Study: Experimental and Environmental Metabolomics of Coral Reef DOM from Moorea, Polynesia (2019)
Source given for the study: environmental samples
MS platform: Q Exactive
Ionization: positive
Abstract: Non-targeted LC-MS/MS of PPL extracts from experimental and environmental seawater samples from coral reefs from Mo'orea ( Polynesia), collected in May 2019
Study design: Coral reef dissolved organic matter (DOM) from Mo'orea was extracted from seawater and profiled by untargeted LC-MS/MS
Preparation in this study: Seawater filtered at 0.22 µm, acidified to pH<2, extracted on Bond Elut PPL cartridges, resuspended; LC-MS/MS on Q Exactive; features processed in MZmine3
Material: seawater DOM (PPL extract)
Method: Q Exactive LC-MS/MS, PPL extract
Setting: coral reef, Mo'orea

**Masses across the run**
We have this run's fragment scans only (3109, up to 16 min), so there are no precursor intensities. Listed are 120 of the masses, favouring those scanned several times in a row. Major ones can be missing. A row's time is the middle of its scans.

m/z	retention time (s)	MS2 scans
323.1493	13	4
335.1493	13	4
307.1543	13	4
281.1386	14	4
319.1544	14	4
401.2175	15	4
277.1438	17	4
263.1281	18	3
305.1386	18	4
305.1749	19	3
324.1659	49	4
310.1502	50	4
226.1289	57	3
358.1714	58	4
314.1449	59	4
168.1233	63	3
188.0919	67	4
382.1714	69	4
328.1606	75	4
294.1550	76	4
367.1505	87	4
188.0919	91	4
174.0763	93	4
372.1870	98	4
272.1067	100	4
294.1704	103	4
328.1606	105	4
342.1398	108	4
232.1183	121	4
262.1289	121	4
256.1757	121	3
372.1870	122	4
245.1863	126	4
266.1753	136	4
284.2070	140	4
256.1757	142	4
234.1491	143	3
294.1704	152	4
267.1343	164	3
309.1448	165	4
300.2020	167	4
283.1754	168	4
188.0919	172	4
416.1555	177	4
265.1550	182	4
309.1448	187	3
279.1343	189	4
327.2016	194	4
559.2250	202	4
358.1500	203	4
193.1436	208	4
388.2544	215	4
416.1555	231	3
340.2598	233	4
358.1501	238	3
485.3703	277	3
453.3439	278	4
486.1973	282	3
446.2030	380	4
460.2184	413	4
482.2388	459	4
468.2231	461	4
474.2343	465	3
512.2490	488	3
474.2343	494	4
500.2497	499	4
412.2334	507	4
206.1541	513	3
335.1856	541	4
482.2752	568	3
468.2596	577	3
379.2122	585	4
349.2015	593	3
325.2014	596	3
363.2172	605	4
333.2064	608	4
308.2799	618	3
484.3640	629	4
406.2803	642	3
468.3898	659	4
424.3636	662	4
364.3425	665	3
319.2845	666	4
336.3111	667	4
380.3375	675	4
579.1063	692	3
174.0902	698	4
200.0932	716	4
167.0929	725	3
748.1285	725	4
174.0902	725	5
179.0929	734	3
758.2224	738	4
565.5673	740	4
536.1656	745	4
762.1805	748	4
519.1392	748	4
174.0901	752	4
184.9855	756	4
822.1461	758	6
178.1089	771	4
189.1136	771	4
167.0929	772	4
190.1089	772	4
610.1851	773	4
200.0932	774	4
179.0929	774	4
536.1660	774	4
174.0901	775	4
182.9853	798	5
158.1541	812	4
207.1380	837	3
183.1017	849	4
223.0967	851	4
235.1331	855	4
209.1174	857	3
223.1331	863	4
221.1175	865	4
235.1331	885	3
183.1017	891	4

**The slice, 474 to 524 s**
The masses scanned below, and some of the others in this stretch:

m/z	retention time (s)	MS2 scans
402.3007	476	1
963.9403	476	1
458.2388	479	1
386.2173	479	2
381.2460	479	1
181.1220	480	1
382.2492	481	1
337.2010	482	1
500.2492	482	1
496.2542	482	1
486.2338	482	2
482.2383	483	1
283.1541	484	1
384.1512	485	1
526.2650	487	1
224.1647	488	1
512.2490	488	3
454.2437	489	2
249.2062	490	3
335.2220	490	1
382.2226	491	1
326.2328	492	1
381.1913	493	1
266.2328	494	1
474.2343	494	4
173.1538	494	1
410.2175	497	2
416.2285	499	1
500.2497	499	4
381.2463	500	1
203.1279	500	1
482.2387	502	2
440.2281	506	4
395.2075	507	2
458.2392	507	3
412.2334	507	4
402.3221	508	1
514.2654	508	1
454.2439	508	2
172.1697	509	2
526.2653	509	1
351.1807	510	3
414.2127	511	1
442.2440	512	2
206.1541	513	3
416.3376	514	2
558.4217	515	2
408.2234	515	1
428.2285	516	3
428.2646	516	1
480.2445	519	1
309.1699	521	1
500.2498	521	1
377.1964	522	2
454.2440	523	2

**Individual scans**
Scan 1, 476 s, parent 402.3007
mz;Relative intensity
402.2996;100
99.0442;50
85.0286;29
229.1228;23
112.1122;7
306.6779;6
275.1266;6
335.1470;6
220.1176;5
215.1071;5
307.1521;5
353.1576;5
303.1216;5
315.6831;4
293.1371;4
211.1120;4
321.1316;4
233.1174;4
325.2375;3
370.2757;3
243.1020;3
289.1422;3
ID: Tentative composition C25H40NO3+. Confidence 0.86.
Fragment ions: m/z 85.0286 C4H5O2+; m/z 99.0442 C5H7O2+; m/z 112.1122 C7H14N+; m/z 211.1120 C15H15O+; m/z 215.1071 C14H15O2+; m/z 229.1228 C15H17O2+; m/z 233.1174 C14H17O3+; m/z 370.2757 C24H36NO2+; m/z 402.2996 C25H40NO3+ precursor

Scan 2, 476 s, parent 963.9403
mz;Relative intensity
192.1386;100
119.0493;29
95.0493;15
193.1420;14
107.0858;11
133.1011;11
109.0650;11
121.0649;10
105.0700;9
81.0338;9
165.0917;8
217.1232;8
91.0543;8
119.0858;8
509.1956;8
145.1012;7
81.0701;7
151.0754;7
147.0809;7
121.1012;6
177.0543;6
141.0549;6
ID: Low-mass fragments fit 165.0917 C10H13O2+, 145.1012 C11H13+, 141.0549 C7H9O3+, 133.1011 C10H13+, 121.1012 C9H13+, 121.0649 C8H9O+, 119.0858 C9H11+, 109.0650 C7H9O+, 107.0858 C8H11+, 105.0700 C8H9+, 95.0493 C6H7O+, 91.0543 C7H7+, 81.0701 C6H9+, 81.0338 C5H5O+. Formula: undetermined. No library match.

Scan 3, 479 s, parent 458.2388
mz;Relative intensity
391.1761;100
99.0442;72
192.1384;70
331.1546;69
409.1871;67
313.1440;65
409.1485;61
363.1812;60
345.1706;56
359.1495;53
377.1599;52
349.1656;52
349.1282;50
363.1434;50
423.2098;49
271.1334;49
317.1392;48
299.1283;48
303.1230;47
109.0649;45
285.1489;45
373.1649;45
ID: Tentative composition C22H36NO9+. Confidence 0.86.
Fragment ions: m/z 99.0442 C5H7O2+; m/z 109.0649 C7H9O+; m/z 192.1384 C12H18NO+; m/z 313.1440 C19H21O4+; m/z 331.1546 C19H23O5+; m/z 345.1706 C20H25O5+; m/z 349.1656 C19H25O6+; m/z 359.1495 C20H23O6+; m/z 363.1434 C19H23O7+; m/z 363.1812 C20H27O6+; m/z 373.1649 C21H25O6+; m/z 377.1599 C20H25O7+; m/z 391.1761 C21H27O7+; m/z 409.1871 C21H29O8+

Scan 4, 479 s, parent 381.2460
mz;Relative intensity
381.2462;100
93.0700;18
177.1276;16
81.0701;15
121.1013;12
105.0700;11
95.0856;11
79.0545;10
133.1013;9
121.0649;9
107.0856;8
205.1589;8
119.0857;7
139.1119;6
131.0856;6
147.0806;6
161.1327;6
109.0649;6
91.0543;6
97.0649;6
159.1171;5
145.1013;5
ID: Candidate ion formulas, none certain: C22H37O3S+, score 0.55. If C22H37O3S+: fragment formulas: 205.1589 C14H21O+, 177.1276 C12H17O+, 161.1327 C12H17+, 159.1171 C12H15+, 147.0806 C10H11O+, 145.1013 C11H13+, 139.1119 C9H15O+, 133.1013 C10H13+, 131.0856 C10H11+, 121.1013 C9H13+, 121.0649 C8H9O+, 119.0857 C9H11+, 109.0649 C7H9O+, 107.0856 C8H11+, 105.0700 C8H9+, 97.0649 C6H9O+, 95.0856 C7H11+, 93.0700 C7H9+, 91.0543 C7H7+, 81.0701 C6H9+, 79.0545 C6H7+. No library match.

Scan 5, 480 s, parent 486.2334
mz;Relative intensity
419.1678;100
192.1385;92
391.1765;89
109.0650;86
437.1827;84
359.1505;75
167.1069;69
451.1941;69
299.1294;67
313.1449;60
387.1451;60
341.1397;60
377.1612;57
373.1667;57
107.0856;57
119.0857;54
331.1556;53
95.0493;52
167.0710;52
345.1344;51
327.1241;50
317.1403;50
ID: The ion is C23H36NO10+. Confidence 0.99.
Fragment ions: m/z 95.0493 C6H7O+; m/z 107.0856 C8H11+; m/z 109.0650 C7H9O+; m/z 119.0857 C9H11+; m/z 167.0710 C9H11O3+; m/z 167.1069 C10H15O2+; m/z 192.1385 C12H18NO+; m/z 341.1397 C20H21O5+; m/z 359.1505 C20H23O6+; m/z 377.1612 C20H25O7+; m/z 387.1451 C21H23O7+; m/z 391.1765 C21H27O7+

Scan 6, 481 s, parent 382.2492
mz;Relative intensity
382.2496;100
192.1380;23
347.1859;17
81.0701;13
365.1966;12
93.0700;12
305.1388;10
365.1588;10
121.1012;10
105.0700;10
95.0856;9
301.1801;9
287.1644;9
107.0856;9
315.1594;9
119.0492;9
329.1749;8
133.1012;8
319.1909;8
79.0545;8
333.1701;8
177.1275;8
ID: Low-mass fragments fit 133.1012 C10H13+, 121.1012 C9H13+, 107.0856 C8H11+, 105.0700 C8H9+, 95.0856 C7H11+, 93.0700 C7H9+, 81.0701 C6H9+, 79.0545 C6H7+. Formula: undetermined. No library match.

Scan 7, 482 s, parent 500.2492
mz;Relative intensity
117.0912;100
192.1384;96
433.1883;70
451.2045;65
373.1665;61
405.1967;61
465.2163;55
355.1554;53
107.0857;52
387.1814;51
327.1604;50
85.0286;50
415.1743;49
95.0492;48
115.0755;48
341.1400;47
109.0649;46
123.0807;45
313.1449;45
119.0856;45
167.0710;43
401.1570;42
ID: Tentative composition C24H38NO10+. Confidence 0.80.
Fragment ions: m/z 85.0286 C4H5O2+; m/z 95.0492 C6H7O+; m/z 107.0857 C8H11+; m/z 109.0649 C7H9O+; m/z 115.0755 C6H11O2+; m/z 117.0912 C6H13O2+; m/z 119.0856 C9H11+; m/z 123.0807 C8H11O+; m/z 167.0710 C9H11O3+; m/z 192.1384 C12H18NO+; m/z 355.1554 C21H23O5+; m/z 387.1814 C22H27O6+

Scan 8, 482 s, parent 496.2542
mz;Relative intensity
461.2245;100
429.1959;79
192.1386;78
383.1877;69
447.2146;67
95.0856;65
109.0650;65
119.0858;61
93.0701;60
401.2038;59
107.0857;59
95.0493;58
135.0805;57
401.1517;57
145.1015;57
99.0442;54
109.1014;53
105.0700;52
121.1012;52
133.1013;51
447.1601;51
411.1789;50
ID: The ion is C25H38NO9+. Confidence 1.00.
Fragment ions: m/z 93.0701 C7H9+; m/z 95.0493 C6H7O+; m/z 95.0856 C7H11+; m/z 99.0442 C5H7O2+; m/z 105.0700 C8H9+; m/z 107.0857 C8H11+; m/z 109.0650 C7H9O+; m/z 109.1014 C8H13+; m/z 119.0858 C9H11+; m/z 121.1012 C9H13+; m/z 133.1013 C10H13+; m/z 135.0805 C9H11O+; m/z 145.1015 C11H13+; m/z 192.1386 C12H18NO+; m/z 401.2038 C19H31NO8+•

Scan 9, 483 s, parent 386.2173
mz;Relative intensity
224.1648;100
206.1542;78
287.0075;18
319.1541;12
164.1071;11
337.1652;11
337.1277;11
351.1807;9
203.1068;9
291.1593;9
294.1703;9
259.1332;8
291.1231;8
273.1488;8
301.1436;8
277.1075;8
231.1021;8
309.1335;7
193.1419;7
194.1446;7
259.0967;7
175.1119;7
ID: Ion C19H32NO7+, likely [M+H]+ of C19H31NO7; structure open. Confidence 0.89.
Fragment ions: m/z 164.1071 C10H14NO+; m/z 175.1119 C12H15O+; m/z 203.1068 C13H15O2+; m/z 206.1542 C13H20NO+; m/z 224.1648 C13H22NO2+; m/z 259.1332 C16H19O3+; m/z 273.1488 C17H21O3+; m/z 291.1231 C16H19O5+; m/z 291.1593 C17H23O4+; m/z 294.1703 C16H24NO4+; m/z 301.1436 C18H21O4+; m/z 309.1335 C16H21O6+; m/z 319.1541 C18H23O5+; m/z 337.1652 C18H25O6+; m/z 351.1807 C19H27O6+

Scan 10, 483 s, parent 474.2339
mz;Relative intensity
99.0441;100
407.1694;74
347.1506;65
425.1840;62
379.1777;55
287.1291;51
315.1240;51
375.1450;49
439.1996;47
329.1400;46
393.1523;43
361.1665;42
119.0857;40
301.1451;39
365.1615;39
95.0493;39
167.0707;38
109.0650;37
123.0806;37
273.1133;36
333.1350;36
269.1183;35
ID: Ion C22H36NO10+, likely [M+NH4]+ of C22H32O10; structure open. Confidence 0.97.
Fragment ions: m/z 95.0493 C6H7O+; m/z 99.0441 C5H7O2+; m/z 109.0650 C7H9O+; m/z 119.0857 C9H11+; m/z 123.0806 C8H11O+; m/z 167.0707 C9H11O3+; m/z 375.1450 C20H23O7+; m/z 407.1694 C21H27O8+

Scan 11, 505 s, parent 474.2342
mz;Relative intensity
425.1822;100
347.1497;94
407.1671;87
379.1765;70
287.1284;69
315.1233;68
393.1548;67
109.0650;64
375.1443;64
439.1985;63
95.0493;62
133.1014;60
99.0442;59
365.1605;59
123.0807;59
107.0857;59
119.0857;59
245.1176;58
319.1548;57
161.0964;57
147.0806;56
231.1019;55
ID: Tentative composition C22H36NO10+. Confidence 0.55.
Fragment ions: m/z 95.0493 C6H7O+; m/z 99.0442 C5H7O2+; m/z 107.0857 C8H11+; m/z 109.0650 C7H9O+; m/z 119.0857 C9H11+; m/z 123.0807 C8H11O+; m/z 133.1014 C10H13+; m/z 147.0806 C10H11O+; m/z 161.0964 C11H13O+; m/z 231.1019 C14H15O3+; m/z 245.1176 C15H17O3+; m/z 347.1497 C19H23O6+; m/z 365.1605 C19H25O7+; m/z 375.1443 C20H23O7+; m/z 379.1765 C20H27O7+; m/z 393.1548 C20H25O8+; m/z 425.1822 C21H29O9+

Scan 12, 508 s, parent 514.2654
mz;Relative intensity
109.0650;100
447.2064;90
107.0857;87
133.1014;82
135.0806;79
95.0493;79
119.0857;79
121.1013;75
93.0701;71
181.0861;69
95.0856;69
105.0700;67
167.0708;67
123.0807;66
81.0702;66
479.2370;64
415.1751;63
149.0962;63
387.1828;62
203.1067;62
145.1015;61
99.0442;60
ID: Ion C25H40NO10+, likely [M+NH4]+ of C25H36O10; structure open. Confidence 0.92.
Fragment ions: m/z 81.0702 C6H9+; m/z 93.0701 C7H9+; m/z 95.0493 C6H7O+; m/z 95.0856 C7H11+; m/z 99.0442 C5H7O2+; m/z 105.0700 C8H9+; m/z 107.0857 C8H11+; m/z 109.0650 C7H9O+; m/z 119.0857 C9H11+; m/z 121.1013 C9H13+; m/z 123.0807 C8H11O+; m/z 133.1014 C10H13+; m/z 135.0806 C9H11O+; m/z 145.1015 C11H13+; m/z 149.0962 C10H13O+; m/z 167.0708 C9H11O3+; m/z 181.0861 C10H13O3+; m/z 203.1067 C13H15O2+; m/z 415.1751 C23H27O7+

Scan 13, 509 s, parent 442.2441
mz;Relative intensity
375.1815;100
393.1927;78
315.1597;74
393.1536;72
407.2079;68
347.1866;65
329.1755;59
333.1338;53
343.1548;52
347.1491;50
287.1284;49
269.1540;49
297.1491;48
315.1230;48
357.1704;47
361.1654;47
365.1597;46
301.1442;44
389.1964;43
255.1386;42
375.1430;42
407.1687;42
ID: Ion C22H36NO8+, likely [M+NH4]+ of C22H32O8; structure open. Confidence 0.95.
Fragment ions: m/z 297.1491 C19H21O3+; m/z 315.1597 C19H23O4+; m/z 329.1755 C20H25O4+; m/z 343.1548 C20H23O5+; m/z 347.1491 C19H23O6+; m/z 347.1866 C20H27O5+; m/z 357.1704 C21H25O5+; m/z 361.1654 C20H25O6+; m/z 365.1597 C19H25O7+; m/z 375.1815 C21H27O6+; m/z 389.1964 C22H29O6+; m/z 407.2079 C22H31O7+

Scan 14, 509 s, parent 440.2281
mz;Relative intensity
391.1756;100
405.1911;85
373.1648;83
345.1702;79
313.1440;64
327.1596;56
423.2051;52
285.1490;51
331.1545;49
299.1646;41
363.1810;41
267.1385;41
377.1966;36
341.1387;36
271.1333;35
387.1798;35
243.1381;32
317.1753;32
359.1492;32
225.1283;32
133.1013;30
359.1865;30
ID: Ion C22H34NO8+, likely [M+NH4]+ of C22H30O8; structure open. Confidence 0.94.
Fragment ions: m/z 133.1013 C10H13+; m/z 225.1283 C16H17O+; m/z 243.1381 C16H19O2+; m/z 299.1646 C19H23O3+; m/z 313.1440 C19H21O4+; m/z 317.1753 C19H25O4+; m/z 327.1596 C20H23O4+; m/z 331.1545 C19H23O5+; m/z 341.1387 C20H21O5+; m/z 345.1702 C20H25O5+; m/z 359.1492 C20H23O6+; m/z 359.1865 C21H27O5+; m/z 363.1810 C20H27O6+; m/z 373.1648 C21H25O6+; m/z 377.1966 C21H29O6+; m/z 387.1798 C22H27O6+; m/z 391.1756 C21H27O7+; m/z 405.1911 C22H29O7+

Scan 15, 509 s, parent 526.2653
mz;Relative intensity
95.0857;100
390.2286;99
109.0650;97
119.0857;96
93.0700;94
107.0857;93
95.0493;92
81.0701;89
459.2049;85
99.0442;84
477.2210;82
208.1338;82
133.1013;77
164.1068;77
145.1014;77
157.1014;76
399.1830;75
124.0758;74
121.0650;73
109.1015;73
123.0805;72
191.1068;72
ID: The ion is C26H40NO10+. Confidence 0.99.
Fragment ions: m/z 81.0701 C6H9+; m/z 93.0700 C7H9+; m/z 95.0493 C6H7O+; m/z 95.0857 C7H11+; m/z 99.0442 C5H7O2+; m/z 107.0857 C8H11+; m/z 109.0650 C7H9O+; m/z 109.1015 C8H13+; m/z 119.0857 C9H11+; m/z 121.0650 C8H9O+; m/z 123.0805 C8H11O+; m/z 133.1013 C10H13+; m/z 145.1014 C11H13+; m/z 157.1014 C12H13+; m/z 164.1068 C10H14NO+; m/z 191.1068 C12H15O2+; m/z 208.1338 C12H18NO2+; m/z 390.2286 C22H32NO5+

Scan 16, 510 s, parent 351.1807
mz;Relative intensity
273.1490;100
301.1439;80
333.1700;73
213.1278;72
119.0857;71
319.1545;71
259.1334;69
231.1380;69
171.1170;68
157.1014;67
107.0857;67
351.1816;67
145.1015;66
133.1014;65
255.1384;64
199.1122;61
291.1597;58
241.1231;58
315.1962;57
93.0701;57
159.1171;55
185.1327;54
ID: The ion is C19H27O6+. Confidence 1.00.
Fragment ions: m/z 93.0701 C7H9+; m/z 107.0857 C8H11+; m/z 119.0857 C9H11+; m/z 133.1014 C10H13+; m/z 145.1015 C11H13+; m/z 157.1014 C12H13+; m/z 159.1171 C12H15+; m/z 171.1170 C13H15+; m/z 185.1327 C14H17+; m/z 199.1122 C14H15O+; m/z 213.1278 C15H17O+; m/z 231.1380 C15H19O2+; m/z 241.1231 C16H17O2+; m/z 255.1384 C17H19O2+; m/z 259.1334 C16H19O3+; m/z 273.1490 C17H21O3+; m/z 291.1597 C17H23O4+; m/z 301.1439 C18H21O4+; m/z 319.1545 C18H23O5+; m/z 333.1700 C19H25O5+; m/z 351.1816 C19H27O6+ precursor

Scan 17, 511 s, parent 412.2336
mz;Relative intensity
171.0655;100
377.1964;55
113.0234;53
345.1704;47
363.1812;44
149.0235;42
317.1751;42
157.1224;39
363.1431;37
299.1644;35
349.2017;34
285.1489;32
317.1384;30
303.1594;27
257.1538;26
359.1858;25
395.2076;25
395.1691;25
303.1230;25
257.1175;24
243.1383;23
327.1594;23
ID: Ion C21H34NO7+, likely [M+NH4]+ of C21H30O7; structure open. Confidence 1.00.
Fragment ions: m/z 113.0234 C5H5O3+; m/z 149.0235 C8H5O3+; m/z 157.1224 C9H17O2+; m/z 171.0655 C8H11O4+; m/z 285.1489 C18H21O3+; m/z 299.1644 C19H23O3+; m/z 303.1594 C18H23O4+; m/z 317.1384 C18H21O5+; m/z 317.1751 C19H25O4+; m/z 327.1594 C20H23O4+; m/z 345.1704 C20H25O5+; m/z 349.2017 C20H29O5+; m/z 359.1858 C21H27O5+; m/z 363.1812 C20H27O6+; m/z 377.1964 C21H29O6+; m/z 395.2076 C21H31O7+

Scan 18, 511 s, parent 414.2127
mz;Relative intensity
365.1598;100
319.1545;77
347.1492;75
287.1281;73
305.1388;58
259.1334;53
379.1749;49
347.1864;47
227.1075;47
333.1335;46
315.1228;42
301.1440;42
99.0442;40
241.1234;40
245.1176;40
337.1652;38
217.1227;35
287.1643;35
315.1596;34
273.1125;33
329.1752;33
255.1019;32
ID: Ion C20H32NO8+, likely [M+NH4]+ of C20H28O8; structure open. Confidence 0.97.
Fragment ions: m/z 99.0442 C5H7O2+; m/z 217.1227 C14H17O2+; m/z 227.1075 C15H15O2+; m/z 287.1281 C17H19O4+; m/z 287.1643 C18H23O3+; m/z 301.1440 C18H21O4+; m/z 305.1388 C17H21O5+; m/z 315.1228 C18H19O5+; m/z 315.1596 C19H23O4+; m/z 319.1545 C18H23O5+; m/z 333.1335 C18H21O6+; m/z 337.1652 C18H25O6+; m/z 347.1492 C19H23O6+; m/z 365.1598 C19H25O7+; m/z 379.1749 C20H27O7+

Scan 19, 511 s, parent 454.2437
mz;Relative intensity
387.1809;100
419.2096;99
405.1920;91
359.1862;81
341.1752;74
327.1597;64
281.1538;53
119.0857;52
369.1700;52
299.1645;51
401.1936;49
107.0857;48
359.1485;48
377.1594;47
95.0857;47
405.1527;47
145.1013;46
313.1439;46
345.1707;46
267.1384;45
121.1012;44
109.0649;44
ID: Ion C23H36NO8+, likely [M+NH4]+ of C23H32O8; structure open. Confidence 0.99. Likely class: Prenol lipids.
Fragment ions: m/z 95.0857 C7H11+; m/z 107.0857 C8H11+; m/z 109.0649 C7H9O+; m/z 119.0857 C9H11+; m/z 121.1012 C9H13+; m/z 145.1013 C11H13+; m/z 327.1597 C20H23O4+; m/z 341.1752 C21H25O4+; m/z 345.1707 C20H25O5+; m/z 359.1485 C20H23O6+; m/z 359.1862 C21H27O5+; m/z 369.1700 C22H25O5+; m/z 377.1594 C20H25O7+; m/z 387.1809 C22H27O6+; m/z 405.1920 C22H29O7+

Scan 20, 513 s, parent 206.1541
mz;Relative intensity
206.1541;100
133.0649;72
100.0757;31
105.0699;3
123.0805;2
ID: Ion C13H20NO+, likely [M+H]+ of C13H19NO; structure open. Confidence 0.99.
Fragment ions: m/z 100.0757 C5H10NO+; m/z 105.0699 C8H9+; m/z 133.0649 C9H9O+; m/z 206.1541 C13H20NO+ precursor

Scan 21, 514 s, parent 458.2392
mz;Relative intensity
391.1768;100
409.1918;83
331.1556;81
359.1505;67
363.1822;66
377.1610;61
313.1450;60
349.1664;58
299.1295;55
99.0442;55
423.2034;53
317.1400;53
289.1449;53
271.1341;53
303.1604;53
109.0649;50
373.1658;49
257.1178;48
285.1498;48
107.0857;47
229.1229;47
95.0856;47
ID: Ion C22H36NO9+, likely [M+NH4]+ of C22H32O9; structure open. Confidence 0.96.
Fragment ions: m/z 95.0856 C7H11+; m/z 99.0442 C5H7O2+; m/z 107.0857 C8H11+; m/z 109.0649 C7H9O+; m/z 229.1229 C15H17O2+; m/z 359.1505 C20H23O6+; m/z 373.1658 C21H25O6+; m/z 377.1610 C20H25O7+; m/z 391.1768 C21H27O7+

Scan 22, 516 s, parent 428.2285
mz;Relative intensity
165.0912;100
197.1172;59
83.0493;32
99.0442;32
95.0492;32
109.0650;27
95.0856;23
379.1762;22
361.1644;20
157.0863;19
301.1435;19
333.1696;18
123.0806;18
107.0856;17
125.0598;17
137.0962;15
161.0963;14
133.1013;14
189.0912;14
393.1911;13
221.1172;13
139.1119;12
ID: Ion C21H34NO8+, likely [M+NH4]+ of C21H30O8; structure open. Confidence 0.98.
Fragment ions: m/z 83.0493 C5H7O+; m/z 95.0492 C6H7O+; m/z 95.0856 C7H11+; m/z 99.0442 C5H7O2+; m/z 107.0856 C8H11+; m/z 109.0650 C7H9O+; m/z 123.0806 C8H11O+; m/z 125.0598 C7H9O2+; m/z 133.1013 C10H13+; m/z 137.0962 C9H13O+; m/z 139.1119 C9H15O+; m/z 157.0863 C8H13O3+; m/z 161.0963 C11H13O+; m/z 165.0912 C10H13O2+; m/z 189.0912 C12H13O2+; m/z 197.1172 C11H17O3+; m/z 221.1172 C13H17O3+; m/z 301.1435 C18H21O4+; m/z 333.1696 C19H25O5+; m/z 361.1644 C20H25O6+; m/z 379.1762 C20H27O7+; m/z 393.1911 C21H29O7+

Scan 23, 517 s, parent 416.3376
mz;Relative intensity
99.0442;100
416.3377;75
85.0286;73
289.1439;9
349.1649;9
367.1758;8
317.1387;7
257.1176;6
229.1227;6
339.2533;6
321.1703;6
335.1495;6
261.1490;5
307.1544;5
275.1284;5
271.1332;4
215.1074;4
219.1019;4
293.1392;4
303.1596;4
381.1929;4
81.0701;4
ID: The ion is C23H46NO5+. Confidence 0.91.
Fragment ions: m/z 85.0286 C4H5O2+; m/z 99.0442 C5H7O2+; m/z 339.2533 C20H35O4+; m/z 416.3377 C23H46NO5+ precursor

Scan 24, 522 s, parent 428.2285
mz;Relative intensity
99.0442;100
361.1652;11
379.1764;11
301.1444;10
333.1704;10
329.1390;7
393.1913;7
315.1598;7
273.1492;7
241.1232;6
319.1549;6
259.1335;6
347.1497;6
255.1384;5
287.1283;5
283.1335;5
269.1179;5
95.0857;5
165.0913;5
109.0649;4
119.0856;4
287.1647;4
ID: Ion C21H34NO8+, likely [M+NH4]+ of C21H30O8; structure open. Confidence 0.97.
Fragment ions: m/z 95.0857 C7H11+; m/z 99.0442 C5H7O2+; m/z 109.0649 C7H9O+; m/z 119.0856 C9H11+; m/z 165.0913 C10H13O2+; m/z 283.1335 C18H19O3+; m/z 287.1647 C18H23O3+; m/z 301.1444 C18H21O4+; m/z 315.1598 C19H23O4+; m/z 319.1549 C18H23O5+; m/z 329.1390 C19H21O5+; m/z 333.1704 C19H25O5+; m/z 347.1497 C19H23O6+; m/z 361.1652 C20H25O6+; m/z 379.1764 C20H27O7+; m/z 393.1913 C21H29O7+

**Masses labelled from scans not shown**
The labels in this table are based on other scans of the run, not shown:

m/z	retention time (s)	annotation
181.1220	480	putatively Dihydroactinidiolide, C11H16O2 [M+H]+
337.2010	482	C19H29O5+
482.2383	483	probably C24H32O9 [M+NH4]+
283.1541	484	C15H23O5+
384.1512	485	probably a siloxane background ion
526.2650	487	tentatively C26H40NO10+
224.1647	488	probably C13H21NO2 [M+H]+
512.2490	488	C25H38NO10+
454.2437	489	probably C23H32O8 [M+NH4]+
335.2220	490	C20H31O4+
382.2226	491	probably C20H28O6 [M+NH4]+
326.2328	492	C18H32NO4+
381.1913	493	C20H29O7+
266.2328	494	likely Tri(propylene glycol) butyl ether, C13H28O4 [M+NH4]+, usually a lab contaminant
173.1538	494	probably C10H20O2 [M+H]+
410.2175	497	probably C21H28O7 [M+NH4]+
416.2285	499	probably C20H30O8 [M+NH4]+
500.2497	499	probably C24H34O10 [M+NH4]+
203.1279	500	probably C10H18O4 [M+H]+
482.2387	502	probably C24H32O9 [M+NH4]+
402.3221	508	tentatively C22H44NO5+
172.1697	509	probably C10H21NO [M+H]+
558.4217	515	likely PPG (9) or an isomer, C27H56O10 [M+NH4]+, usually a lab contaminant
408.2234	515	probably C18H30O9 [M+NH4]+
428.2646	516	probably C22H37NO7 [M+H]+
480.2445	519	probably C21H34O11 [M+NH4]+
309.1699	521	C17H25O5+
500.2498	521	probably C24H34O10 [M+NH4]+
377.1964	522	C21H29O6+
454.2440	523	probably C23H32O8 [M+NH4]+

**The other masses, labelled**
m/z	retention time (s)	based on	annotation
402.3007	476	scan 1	tentatively C25H40NO3+
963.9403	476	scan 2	unlabelled
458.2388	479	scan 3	tentatively C22H36NO9+
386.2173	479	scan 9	probably C19H31NO7 [M+H]+
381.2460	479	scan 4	unlabelled
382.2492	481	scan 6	unlabelled
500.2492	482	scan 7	tentatively C24H38NO10+
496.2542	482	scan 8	C25H38NO9+
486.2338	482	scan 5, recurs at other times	C23H36NO10+ (perhaps background, or a peak's tail)
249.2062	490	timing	probably [M+H]+ of the molecule that gives 266.2328 (likely Tri(propylene glycol) butyl ether), usually a lab contaminant
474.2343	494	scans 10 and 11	probably C22H32O10 [M+NH4]+
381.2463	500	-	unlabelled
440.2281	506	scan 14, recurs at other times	probably C22H30O8 [M+NH4]+ (perhaps background, or a peak's tail)
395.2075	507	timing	probably [M+H]+ of the molecule that gives 412.2334 (C21H30O7)
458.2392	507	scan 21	probably C22H32O9 [M+NH4]+
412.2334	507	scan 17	probably C21H30O7 [M+NH4]+
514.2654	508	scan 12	probably C25H36O10 [M+NH4]+
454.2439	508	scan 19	probably C23H32O8 [M+NH4]+
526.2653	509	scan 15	C26H40NO10+
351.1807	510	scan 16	C19H27O6+
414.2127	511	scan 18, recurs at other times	probably C20H28O8 [M+NH4]+ (perhaps background, or a peak's tail)
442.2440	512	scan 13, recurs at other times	probably C22H32O8 [M+NH4]+ (perhaps background, or a peak's tail)
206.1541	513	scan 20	probably C13H19NO [M+H]+
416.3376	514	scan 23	C23H46NO5+
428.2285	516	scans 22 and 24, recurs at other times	probably C21H30O8 [M+NH4]+ (perhaps background, or a peak's tail)

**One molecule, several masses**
- At 494 s, 2 masses probably come from one molecule, likely Tri(propylene glycol) butyl ether (C13H28O4), usually a lab contaminant: 266.2328 [M+NH4]+ and 249.2062 [M+H]+.
- At 507 s, 2 masses probably come from one molecule, C21H30O7: 412.2334 [M+NH4]+ and 395.2075 [M+H]+.